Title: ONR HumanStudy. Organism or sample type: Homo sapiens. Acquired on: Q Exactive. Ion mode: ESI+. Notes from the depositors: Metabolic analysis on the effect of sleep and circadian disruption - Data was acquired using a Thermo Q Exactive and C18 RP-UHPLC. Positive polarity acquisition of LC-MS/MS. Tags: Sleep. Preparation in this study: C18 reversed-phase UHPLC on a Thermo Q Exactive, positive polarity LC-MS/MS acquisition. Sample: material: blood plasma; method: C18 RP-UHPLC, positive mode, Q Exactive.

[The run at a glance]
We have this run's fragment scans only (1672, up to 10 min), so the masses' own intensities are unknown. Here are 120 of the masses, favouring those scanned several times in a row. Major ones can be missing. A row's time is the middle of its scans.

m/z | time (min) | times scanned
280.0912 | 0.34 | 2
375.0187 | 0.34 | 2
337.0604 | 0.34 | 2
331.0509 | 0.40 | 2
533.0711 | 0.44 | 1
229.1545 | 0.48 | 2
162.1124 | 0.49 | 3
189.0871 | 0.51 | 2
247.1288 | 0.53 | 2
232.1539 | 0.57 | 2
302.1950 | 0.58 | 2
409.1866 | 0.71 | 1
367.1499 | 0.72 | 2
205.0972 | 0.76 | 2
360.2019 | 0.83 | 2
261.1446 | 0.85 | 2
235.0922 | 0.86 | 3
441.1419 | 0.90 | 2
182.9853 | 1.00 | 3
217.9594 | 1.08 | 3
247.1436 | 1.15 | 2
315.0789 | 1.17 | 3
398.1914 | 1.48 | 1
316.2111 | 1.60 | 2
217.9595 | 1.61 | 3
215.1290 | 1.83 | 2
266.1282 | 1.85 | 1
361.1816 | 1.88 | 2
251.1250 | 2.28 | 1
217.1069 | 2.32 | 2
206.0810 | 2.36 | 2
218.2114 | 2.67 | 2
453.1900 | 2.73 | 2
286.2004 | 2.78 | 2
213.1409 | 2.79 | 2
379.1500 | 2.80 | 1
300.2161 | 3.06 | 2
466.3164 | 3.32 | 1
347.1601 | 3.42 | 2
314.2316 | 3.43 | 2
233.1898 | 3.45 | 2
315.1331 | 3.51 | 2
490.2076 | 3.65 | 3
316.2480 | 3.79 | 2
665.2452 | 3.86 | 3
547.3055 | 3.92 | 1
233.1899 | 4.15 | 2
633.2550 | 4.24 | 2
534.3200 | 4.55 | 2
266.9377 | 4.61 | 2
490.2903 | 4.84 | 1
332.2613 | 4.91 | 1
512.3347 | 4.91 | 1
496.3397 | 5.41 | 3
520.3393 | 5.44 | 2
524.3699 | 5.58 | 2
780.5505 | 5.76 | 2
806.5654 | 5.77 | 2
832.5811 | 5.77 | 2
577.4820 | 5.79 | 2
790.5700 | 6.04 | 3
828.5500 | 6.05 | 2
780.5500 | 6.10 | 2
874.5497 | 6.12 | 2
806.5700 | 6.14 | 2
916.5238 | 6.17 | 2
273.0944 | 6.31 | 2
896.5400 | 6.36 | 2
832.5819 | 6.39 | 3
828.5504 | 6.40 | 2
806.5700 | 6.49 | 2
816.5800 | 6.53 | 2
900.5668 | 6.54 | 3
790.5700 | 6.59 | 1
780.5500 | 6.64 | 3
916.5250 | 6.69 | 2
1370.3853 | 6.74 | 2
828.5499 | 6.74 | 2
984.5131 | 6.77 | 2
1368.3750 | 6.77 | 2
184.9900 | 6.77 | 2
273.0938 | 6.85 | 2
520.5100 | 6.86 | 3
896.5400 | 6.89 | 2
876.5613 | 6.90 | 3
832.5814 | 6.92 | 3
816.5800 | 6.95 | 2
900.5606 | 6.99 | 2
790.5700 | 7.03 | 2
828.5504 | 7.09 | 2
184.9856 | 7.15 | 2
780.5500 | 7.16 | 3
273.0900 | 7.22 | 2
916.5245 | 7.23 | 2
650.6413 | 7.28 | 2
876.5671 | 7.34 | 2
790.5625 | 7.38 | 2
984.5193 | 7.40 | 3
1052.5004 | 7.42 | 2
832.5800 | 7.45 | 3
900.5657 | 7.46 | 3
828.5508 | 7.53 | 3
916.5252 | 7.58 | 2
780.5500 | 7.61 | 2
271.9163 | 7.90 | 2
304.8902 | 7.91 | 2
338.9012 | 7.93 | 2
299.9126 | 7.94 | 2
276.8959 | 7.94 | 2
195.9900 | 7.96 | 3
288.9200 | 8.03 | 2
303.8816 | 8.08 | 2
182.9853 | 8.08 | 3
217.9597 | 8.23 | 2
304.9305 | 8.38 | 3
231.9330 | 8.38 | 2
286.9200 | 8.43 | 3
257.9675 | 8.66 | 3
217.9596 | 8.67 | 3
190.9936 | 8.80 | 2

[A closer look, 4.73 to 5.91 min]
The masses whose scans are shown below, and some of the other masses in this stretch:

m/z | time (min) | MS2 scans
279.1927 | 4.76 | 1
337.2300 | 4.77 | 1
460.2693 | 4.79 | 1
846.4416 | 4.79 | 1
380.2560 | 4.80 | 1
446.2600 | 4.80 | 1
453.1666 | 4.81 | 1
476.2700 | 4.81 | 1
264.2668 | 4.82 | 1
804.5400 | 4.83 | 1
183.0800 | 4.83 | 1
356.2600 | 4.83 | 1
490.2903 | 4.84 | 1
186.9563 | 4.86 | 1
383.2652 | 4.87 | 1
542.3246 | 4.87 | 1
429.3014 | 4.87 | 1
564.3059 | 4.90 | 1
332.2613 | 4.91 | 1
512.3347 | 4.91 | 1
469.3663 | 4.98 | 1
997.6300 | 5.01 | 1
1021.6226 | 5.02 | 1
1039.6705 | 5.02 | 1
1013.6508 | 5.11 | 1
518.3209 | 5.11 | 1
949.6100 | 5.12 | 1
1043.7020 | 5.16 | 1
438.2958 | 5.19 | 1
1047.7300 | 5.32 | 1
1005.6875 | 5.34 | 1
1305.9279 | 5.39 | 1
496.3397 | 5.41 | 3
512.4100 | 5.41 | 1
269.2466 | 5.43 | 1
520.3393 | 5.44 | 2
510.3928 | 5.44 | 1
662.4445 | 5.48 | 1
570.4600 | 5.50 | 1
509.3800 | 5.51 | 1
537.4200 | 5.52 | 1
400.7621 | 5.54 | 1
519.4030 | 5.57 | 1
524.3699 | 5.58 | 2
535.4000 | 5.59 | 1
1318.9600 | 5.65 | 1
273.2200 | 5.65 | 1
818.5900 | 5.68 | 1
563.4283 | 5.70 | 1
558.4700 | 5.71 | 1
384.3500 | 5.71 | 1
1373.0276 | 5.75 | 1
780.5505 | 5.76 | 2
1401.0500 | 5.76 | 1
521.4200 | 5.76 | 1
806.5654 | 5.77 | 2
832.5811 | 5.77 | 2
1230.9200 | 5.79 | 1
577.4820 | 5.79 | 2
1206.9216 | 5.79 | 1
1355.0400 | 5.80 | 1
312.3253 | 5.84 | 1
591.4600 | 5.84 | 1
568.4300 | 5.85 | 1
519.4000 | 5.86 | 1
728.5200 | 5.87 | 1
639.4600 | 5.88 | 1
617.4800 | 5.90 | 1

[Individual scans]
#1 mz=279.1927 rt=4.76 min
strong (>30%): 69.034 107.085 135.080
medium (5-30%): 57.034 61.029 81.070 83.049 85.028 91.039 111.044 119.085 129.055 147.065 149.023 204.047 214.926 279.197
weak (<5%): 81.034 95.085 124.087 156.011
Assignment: Fragments with one fitting formula: 91.039 C3H7O3+, 85.028 C4H5O2+, 81.070 C6H9+, 69.034 C4H5O+, 61.029 C2H5O2+, 57.034 C3H5O+.

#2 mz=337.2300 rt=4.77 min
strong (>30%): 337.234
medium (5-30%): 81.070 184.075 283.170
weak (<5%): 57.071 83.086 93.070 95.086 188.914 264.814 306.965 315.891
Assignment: Fragments with one fitting formula: 95.086 C7H11+, 93.070 C7H9+, 83.086 C6H11+, 81.070 C6H9+, 57.071 C4H9+.

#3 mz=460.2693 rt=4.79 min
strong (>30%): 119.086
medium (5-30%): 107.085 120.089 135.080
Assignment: Fragments with one fitting formula: 119.086 C9H11+, 107.085 C8H11+. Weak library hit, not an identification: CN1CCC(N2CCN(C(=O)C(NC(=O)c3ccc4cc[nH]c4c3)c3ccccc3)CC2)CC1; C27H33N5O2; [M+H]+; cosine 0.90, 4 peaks.

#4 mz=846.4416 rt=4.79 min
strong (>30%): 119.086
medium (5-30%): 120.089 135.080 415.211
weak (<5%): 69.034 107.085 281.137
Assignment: Tentative composition C48H64NO12+. Another ion of the same compound would help confirm this.
Peak assignments:
- 415.211 C24H31O6+
- 281.137 C15H21O5+
- 135.080 C9H11O+
- 119.086 C9H11+
- 107.085 C8H11+
- 69.034 C4H5O+

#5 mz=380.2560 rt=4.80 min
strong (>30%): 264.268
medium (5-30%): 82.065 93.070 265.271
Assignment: Likely the lipid SPBP 18:1;O2 (C18H38NO5P, [M+H]+).

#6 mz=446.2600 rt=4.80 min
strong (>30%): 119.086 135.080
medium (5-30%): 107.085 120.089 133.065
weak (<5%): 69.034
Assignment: Fragments with one fitting formula: 119.086 C9H11+, 107.085 C8H11+.

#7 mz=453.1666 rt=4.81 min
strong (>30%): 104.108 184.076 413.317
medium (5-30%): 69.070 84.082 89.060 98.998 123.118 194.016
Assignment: Fragments with one fitting formula: 104.108 C5H14NO+, 89.060 C4H9O2+, 84.082 C5H10N+, 69.070 C5H9+. Possible markers: 104.108 (choline), 89.060 (polyethylene glycol unit), 84.082 (lysine or pipecolate immonium).

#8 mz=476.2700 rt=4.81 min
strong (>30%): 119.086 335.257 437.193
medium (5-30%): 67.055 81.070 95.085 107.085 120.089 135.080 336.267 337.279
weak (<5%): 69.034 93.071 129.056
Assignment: Fragments with one fitting formula: 119.086 C9H11+, 107.085 C8H11+, 95.085 C7H11+, 81.070 C6H9+, 67.055 C5H7+.

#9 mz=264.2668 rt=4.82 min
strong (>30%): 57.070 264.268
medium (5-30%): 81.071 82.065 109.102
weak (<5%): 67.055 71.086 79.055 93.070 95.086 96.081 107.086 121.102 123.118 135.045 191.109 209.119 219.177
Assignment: Tentative composition C18H34N+. This scan alone may not settle the call.
Peak assignments:
- 264.268 C18H34N+ (precursor)
- 121.102 C9H13+
- 109.102 C8H13+
- 107.086 C8H11+
- 96.081 C6H10N+
- 95.086 C7H11+
- 93.070 C7H9+
- 82.065 C5H8N+
- 81.071 C6H9+
- 79.055 C6H7+
- 71.086 C5H11+
- 67.055 C5H7+
- 57.070 C4H9+

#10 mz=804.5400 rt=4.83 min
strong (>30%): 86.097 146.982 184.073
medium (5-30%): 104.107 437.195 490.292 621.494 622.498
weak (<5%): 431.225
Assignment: Fragments with one fitting formula: 104.107 C5H14NO+, 86.097 C5H12N+. Possible markers: 104.107 (choline).

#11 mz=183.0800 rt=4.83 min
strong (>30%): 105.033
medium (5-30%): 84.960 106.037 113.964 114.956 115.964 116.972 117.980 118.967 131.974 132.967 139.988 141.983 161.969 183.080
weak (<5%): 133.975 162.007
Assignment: [M+H]+ of C13H10O, probably Benzophenone, O=C(c1ccccc1)c1ccccc1. Class: Benzene and substituted derivatives.
Peak assignments:
- 183.080 C13H11O+ (precursor)
- 105.033 C7H5O+ benzoyl
Ranked candidates for C13H10O [M+H]+:
- 0.76 Benzophenone, O=C(c1ccccc1)c1ccccc1
- 0.24 not listed

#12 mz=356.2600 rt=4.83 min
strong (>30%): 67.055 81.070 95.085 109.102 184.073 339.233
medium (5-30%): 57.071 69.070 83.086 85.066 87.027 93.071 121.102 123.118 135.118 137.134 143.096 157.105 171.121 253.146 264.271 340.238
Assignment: Losses from the precursor: NH3 to 339.233. Fragments with one fitting formula: 121.102 C9H13+, 109.102 C8H13+, 95.085 C7H11+, 93.071 C7H9+, 85.066 C5H9O+, 83.086 C6H11+, 81.070 C6H9+, 69.070 C5H9+, 67.055 C5H7+, 57.071 C4H9+. Tentative formulas, best first: C23H34NO2+ 0.35.

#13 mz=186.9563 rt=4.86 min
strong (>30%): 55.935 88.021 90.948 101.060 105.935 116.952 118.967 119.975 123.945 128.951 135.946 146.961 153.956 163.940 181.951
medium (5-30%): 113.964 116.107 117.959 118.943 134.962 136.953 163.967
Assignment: Reads as inorganic or metal-containing ion.

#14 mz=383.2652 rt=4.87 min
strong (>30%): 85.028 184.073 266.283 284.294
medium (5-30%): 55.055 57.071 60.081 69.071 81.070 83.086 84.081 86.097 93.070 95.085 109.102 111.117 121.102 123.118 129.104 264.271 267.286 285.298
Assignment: Fragments with one fitting formula: 111.117 C8H15+, 109.102 C8H13+, 95.085 C7H11+, 93.070 C7H9+, 86.097 C5H12N+, 85.028 C4H5O2+, 84.081 C5H10N+, 83.086 C6H11+, 81.070 C6H9+, 69.071 C5H9+, 60.081 C3H10N+, 57.071 C4H9+, 55.055 C4H7+. Possible markers: 85.028 (the acylcarnitine marker), 84.081 (lysine or pipecolate immonium).

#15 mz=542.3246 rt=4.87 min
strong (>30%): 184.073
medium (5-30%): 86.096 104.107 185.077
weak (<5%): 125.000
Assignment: [M+H]+ of LPC 20:5, C28H48NO7P (rule-based lipid annotation).
Peak assignments:
- 184.073 C5H15NO4P+
- 125.000 C2H6O4P+
- 104.107 C5H14NO+
- 86.096 C5H12N+

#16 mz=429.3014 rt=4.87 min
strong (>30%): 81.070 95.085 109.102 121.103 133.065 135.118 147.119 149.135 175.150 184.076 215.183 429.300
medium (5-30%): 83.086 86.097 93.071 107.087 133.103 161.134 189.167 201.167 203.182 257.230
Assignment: Fragments with one fitting formula: 95.085 C7H11+, 93.071 C7H9+, 86.097 C5H12N+, 83.086 C6H11+, 81.070 C6H9+.

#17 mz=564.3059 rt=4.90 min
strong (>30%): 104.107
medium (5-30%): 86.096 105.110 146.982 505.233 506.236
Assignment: Comes out with scan 15, and together they fit one molecule, C28H48NO7P, as [M+H]+ there and [M+Na]+ here. Tentatively the lipid LPC 20:5 (C28H48NO7P, [M+Na]+).
Peak assignments:
- 505.233 C25H39NaO7P+
- 146.982 C2H5NaO4P+
- 104.107 C5H14NO+
- 86.096 C5H12N+

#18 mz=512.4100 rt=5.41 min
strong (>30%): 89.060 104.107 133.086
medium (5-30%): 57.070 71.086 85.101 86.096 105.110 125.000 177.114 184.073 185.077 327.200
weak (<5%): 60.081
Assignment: Fragments with one fitting formula: 104.107 C5H14NO+, 89.060 C4H9O2+, 86.096 C5H12N+, 85.101 C6H13+, 71.086 C5H11+, 57.070 C4H9+. Possible markers: 104.107 (choline), 89.060 (polyethylene glycol unit).

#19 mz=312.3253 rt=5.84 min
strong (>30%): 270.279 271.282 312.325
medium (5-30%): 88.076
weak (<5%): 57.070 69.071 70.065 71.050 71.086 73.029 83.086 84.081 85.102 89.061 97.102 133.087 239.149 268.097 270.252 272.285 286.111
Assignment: Tentative composition C20H42NO+.
Peak assignments:
- 312.325 C20H42NO+ (precursor)
- 270.279 C17H36NO+
- 88.076 C4H10NO+
- 85.102 C6H13+
- 84.081 C5H10N+
- 83.086 C6H11+
- 71.086 C5H11+
- 71.050 C4H7O+
- 70.065 C4H8N+
- 69.071 C5H9+
- 57.070 C4H9+

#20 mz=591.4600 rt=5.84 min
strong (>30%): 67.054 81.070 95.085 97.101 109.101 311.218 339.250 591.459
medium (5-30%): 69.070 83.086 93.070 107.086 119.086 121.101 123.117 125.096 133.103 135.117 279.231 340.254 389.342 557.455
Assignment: Tentative composition C36H63O6+. This scan alone may not settle the call.
Peak assignments:
- 591.459 C36H63O6+ (precursor)
- 389.342 C26H45O2+
- 279.231 C18H31O2+
- 135.117 C10H15+
- 125.096 C8H13O+
- 123.117 C9H15+
- 121.101 C9H13+
- 119.086 C9H11+
- 109.101 C8H13+
- 107.086 C8H11+
- 97.101 C7H13+
- 95.085 C7H11+
- 93.070 C7H9+
- 83.086 C6H11+
- 81.070 C6H9+
- 69.070 C5H9+
- 67.054 C5H7+

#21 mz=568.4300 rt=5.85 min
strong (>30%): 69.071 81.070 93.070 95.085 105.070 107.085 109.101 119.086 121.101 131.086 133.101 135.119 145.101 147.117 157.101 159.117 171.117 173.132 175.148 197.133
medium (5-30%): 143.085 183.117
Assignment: Fragments with one fitting formula: 173.132 C13H17+, 171.117 C13H15+, 159.117 C12H15+, 157.101 C12H13+, 147.117 C11H15+, 145.101 C11H13+, 143.085 C11H11+, 133.101 C10H13+, 131.086 C10H11+, 121.101 C9H13+, 119.086 C9H11+, 109.101 C8H13+, 107.085 C8H11+, 105.070 C8H9+, 95.085 C7H11+, 93.070 C7H9+, 81.070 C6H9+, 69.071 C5H9+. Tentative formulas, best first: C31H58N3O6+ 0.17.

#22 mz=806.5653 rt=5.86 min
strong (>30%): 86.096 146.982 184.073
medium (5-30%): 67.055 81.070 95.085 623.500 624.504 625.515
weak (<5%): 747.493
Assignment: C44H82NNaO8P+; most likely C44H82NO8P as [M+Na]+. No structure assigned. Class: Glycerophospholipids.
Peak assignments:
- 747.493 C41H73NaO8P+
- 146.982 C2H5NaO4P+
- 95.085 C7H11+
- 86.096 C5H12N+
- 81.070 C6H9+
- 67.055 C5H7+

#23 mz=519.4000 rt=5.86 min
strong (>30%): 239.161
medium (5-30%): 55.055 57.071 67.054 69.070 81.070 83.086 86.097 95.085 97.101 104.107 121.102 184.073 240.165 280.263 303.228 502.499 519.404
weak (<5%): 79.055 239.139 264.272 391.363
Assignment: Fragments with one fitting formula: 104.107 C5H14NO+, 97.101 C7H13+, 95.085 C7H11+, 86.097 C5H12N+, 83.086 C6H11+, 81.070 C6H9+, 69.070 C5H9+, 67.054 C5H7+, 57.071 C4H9+, 55.055 C4H7+. Possible markers: 104.107 (choline). Tentative formulas, best first: C27H55N2O7+ 0.17.

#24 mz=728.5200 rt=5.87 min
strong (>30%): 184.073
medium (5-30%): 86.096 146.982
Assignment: Tentative composition C38H76NNaO8P+. Class: Glycerophospholipids.
Peak assignments:
- 146.982 C2H5NaO4P+
- 86.096 C5H12N+

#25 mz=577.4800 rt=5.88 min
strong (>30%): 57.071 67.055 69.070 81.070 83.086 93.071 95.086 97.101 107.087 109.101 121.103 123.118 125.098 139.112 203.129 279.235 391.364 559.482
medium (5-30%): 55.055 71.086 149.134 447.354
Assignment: Tentatively the lipid FA 36:3;O4 (C36H66O6, [M+H-H2O]+).
Peak assignments:
- 203.129 C10H19O4+
- 139.112 C9H15O+
- 109.101 C8H13+
- 97.101 C7H13+
- 95.086 C7H11+
- 93.071 C7H9+
- 83.086 C6H11+
- 81.070 C6H9+
- 71.086 C5H11+
- 69.070 C5H9+
- 67.055 C5H7+
- 57.071 C4H9+
- 55.055 C4H7+

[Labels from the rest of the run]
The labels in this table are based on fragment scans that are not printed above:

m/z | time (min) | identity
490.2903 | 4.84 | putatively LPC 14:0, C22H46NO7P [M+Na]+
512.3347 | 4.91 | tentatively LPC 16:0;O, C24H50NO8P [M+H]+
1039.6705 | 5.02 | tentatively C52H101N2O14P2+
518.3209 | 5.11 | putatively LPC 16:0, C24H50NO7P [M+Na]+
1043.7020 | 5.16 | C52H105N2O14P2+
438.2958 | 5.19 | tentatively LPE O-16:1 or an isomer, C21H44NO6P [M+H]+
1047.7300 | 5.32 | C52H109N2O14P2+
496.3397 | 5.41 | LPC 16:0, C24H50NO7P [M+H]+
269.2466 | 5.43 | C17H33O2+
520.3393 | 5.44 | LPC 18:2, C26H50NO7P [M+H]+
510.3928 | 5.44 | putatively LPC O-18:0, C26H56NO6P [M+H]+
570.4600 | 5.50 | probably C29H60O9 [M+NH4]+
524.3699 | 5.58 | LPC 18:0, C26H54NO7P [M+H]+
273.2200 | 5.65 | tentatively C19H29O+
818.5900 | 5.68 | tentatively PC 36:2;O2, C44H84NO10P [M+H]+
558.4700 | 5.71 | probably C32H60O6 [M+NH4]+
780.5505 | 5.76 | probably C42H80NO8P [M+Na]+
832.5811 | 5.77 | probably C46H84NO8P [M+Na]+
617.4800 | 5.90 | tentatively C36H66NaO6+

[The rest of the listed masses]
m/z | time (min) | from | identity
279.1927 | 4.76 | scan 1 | unassigned
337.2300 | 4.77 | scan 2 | unassigned
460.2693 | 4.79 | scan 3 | unassigned
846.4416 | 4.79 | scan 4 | tentatively C48H64NO12+
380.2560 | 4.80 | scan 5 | likely SPBP 18:1;O2, C18H38NO5P [M+H]+
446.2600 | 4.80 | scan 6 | unassigned
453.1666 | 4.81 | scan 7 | unassigned
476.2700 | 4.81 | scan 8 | unassigned
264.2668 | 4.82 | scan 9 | tentatively C18H34N+
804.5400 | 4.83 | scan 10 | unassigned
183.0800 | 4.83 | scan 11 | likely Benzophenone, C13H10O [M+H]+, usually a lab contaminant
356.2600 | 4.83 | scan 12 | unassigned
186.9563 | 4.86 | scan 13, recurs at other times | probably an inorganic or metal-containing ion (perhaps background, or a peak's tail)
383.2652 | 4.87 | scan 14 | unassigned
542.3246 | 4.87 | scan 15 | LPC 20:5, C28H48NO7P [M+H]+
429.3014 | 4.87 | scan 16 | unassigned
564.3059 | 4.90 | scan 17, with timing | probably [M+Na]+ of the molecule that gives 542.3246 (LPC 20:5)
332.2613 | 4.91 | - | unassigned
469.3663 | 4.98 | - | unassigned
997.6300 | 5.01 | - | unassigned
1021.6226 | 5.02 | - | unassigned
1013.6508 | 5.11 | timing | probably [2M+Na]+ of the molecule that gives 518.3209 (putatively LPC 16:0)
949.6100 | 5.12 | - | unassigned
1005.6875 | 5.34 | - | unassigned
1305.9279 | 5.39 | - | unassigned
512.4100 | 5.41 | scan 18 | unassigned
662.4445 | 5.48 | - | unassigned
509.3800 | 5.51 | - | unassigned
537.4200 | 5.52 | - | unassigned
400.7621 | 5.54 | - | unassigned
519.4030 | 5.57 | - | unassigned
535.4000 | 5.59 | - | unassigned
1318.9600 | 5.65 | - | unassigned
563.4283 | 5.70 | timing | probably [M+Na]+ of the molecule that gives 558.4700 (C32H60O6)
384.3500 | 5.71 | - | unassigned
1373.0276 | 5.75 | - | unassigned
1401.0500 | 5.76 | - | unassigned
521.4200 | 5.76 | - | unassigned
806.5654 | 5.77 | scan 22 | probably C44H82NO8P [M+Na]+
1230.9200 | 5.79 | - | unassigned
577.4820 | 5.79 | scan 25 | tentatively FA 36:3;O4, C36H66O6 [M+H-H2O]+
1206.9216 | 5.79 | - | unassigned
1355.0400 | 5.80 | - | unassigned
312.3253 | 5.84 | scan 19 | tentatively C20H42NO+
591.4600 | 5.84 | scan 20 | tentatively C36H63O6+
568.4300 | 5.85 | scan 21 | unassigned
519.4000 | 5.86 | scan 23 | unassigned
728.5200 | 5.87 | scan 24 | tentatively C38H76NNaO8P+
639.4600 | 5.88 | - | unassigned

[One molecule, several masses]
- At 4.87 min, 2 masses probably come from one molecule, LPC 20:5 (C28H48NO7P): 542.3246 [M+H]+ and 564.3059 [M+Na]+.
- At 5.11 min, 2 masses probably come from one molecule, putatively LPC 16:0 (C24H50NO7P): 518.3209 [M+Na]+ and 1013.6508 [2M+Na]+.
- At 5.71 min, 2 masses probably come from one molecule, C32H60O6: 558.4700 [M+NH4]+ and 563.4283 [M+Na]+.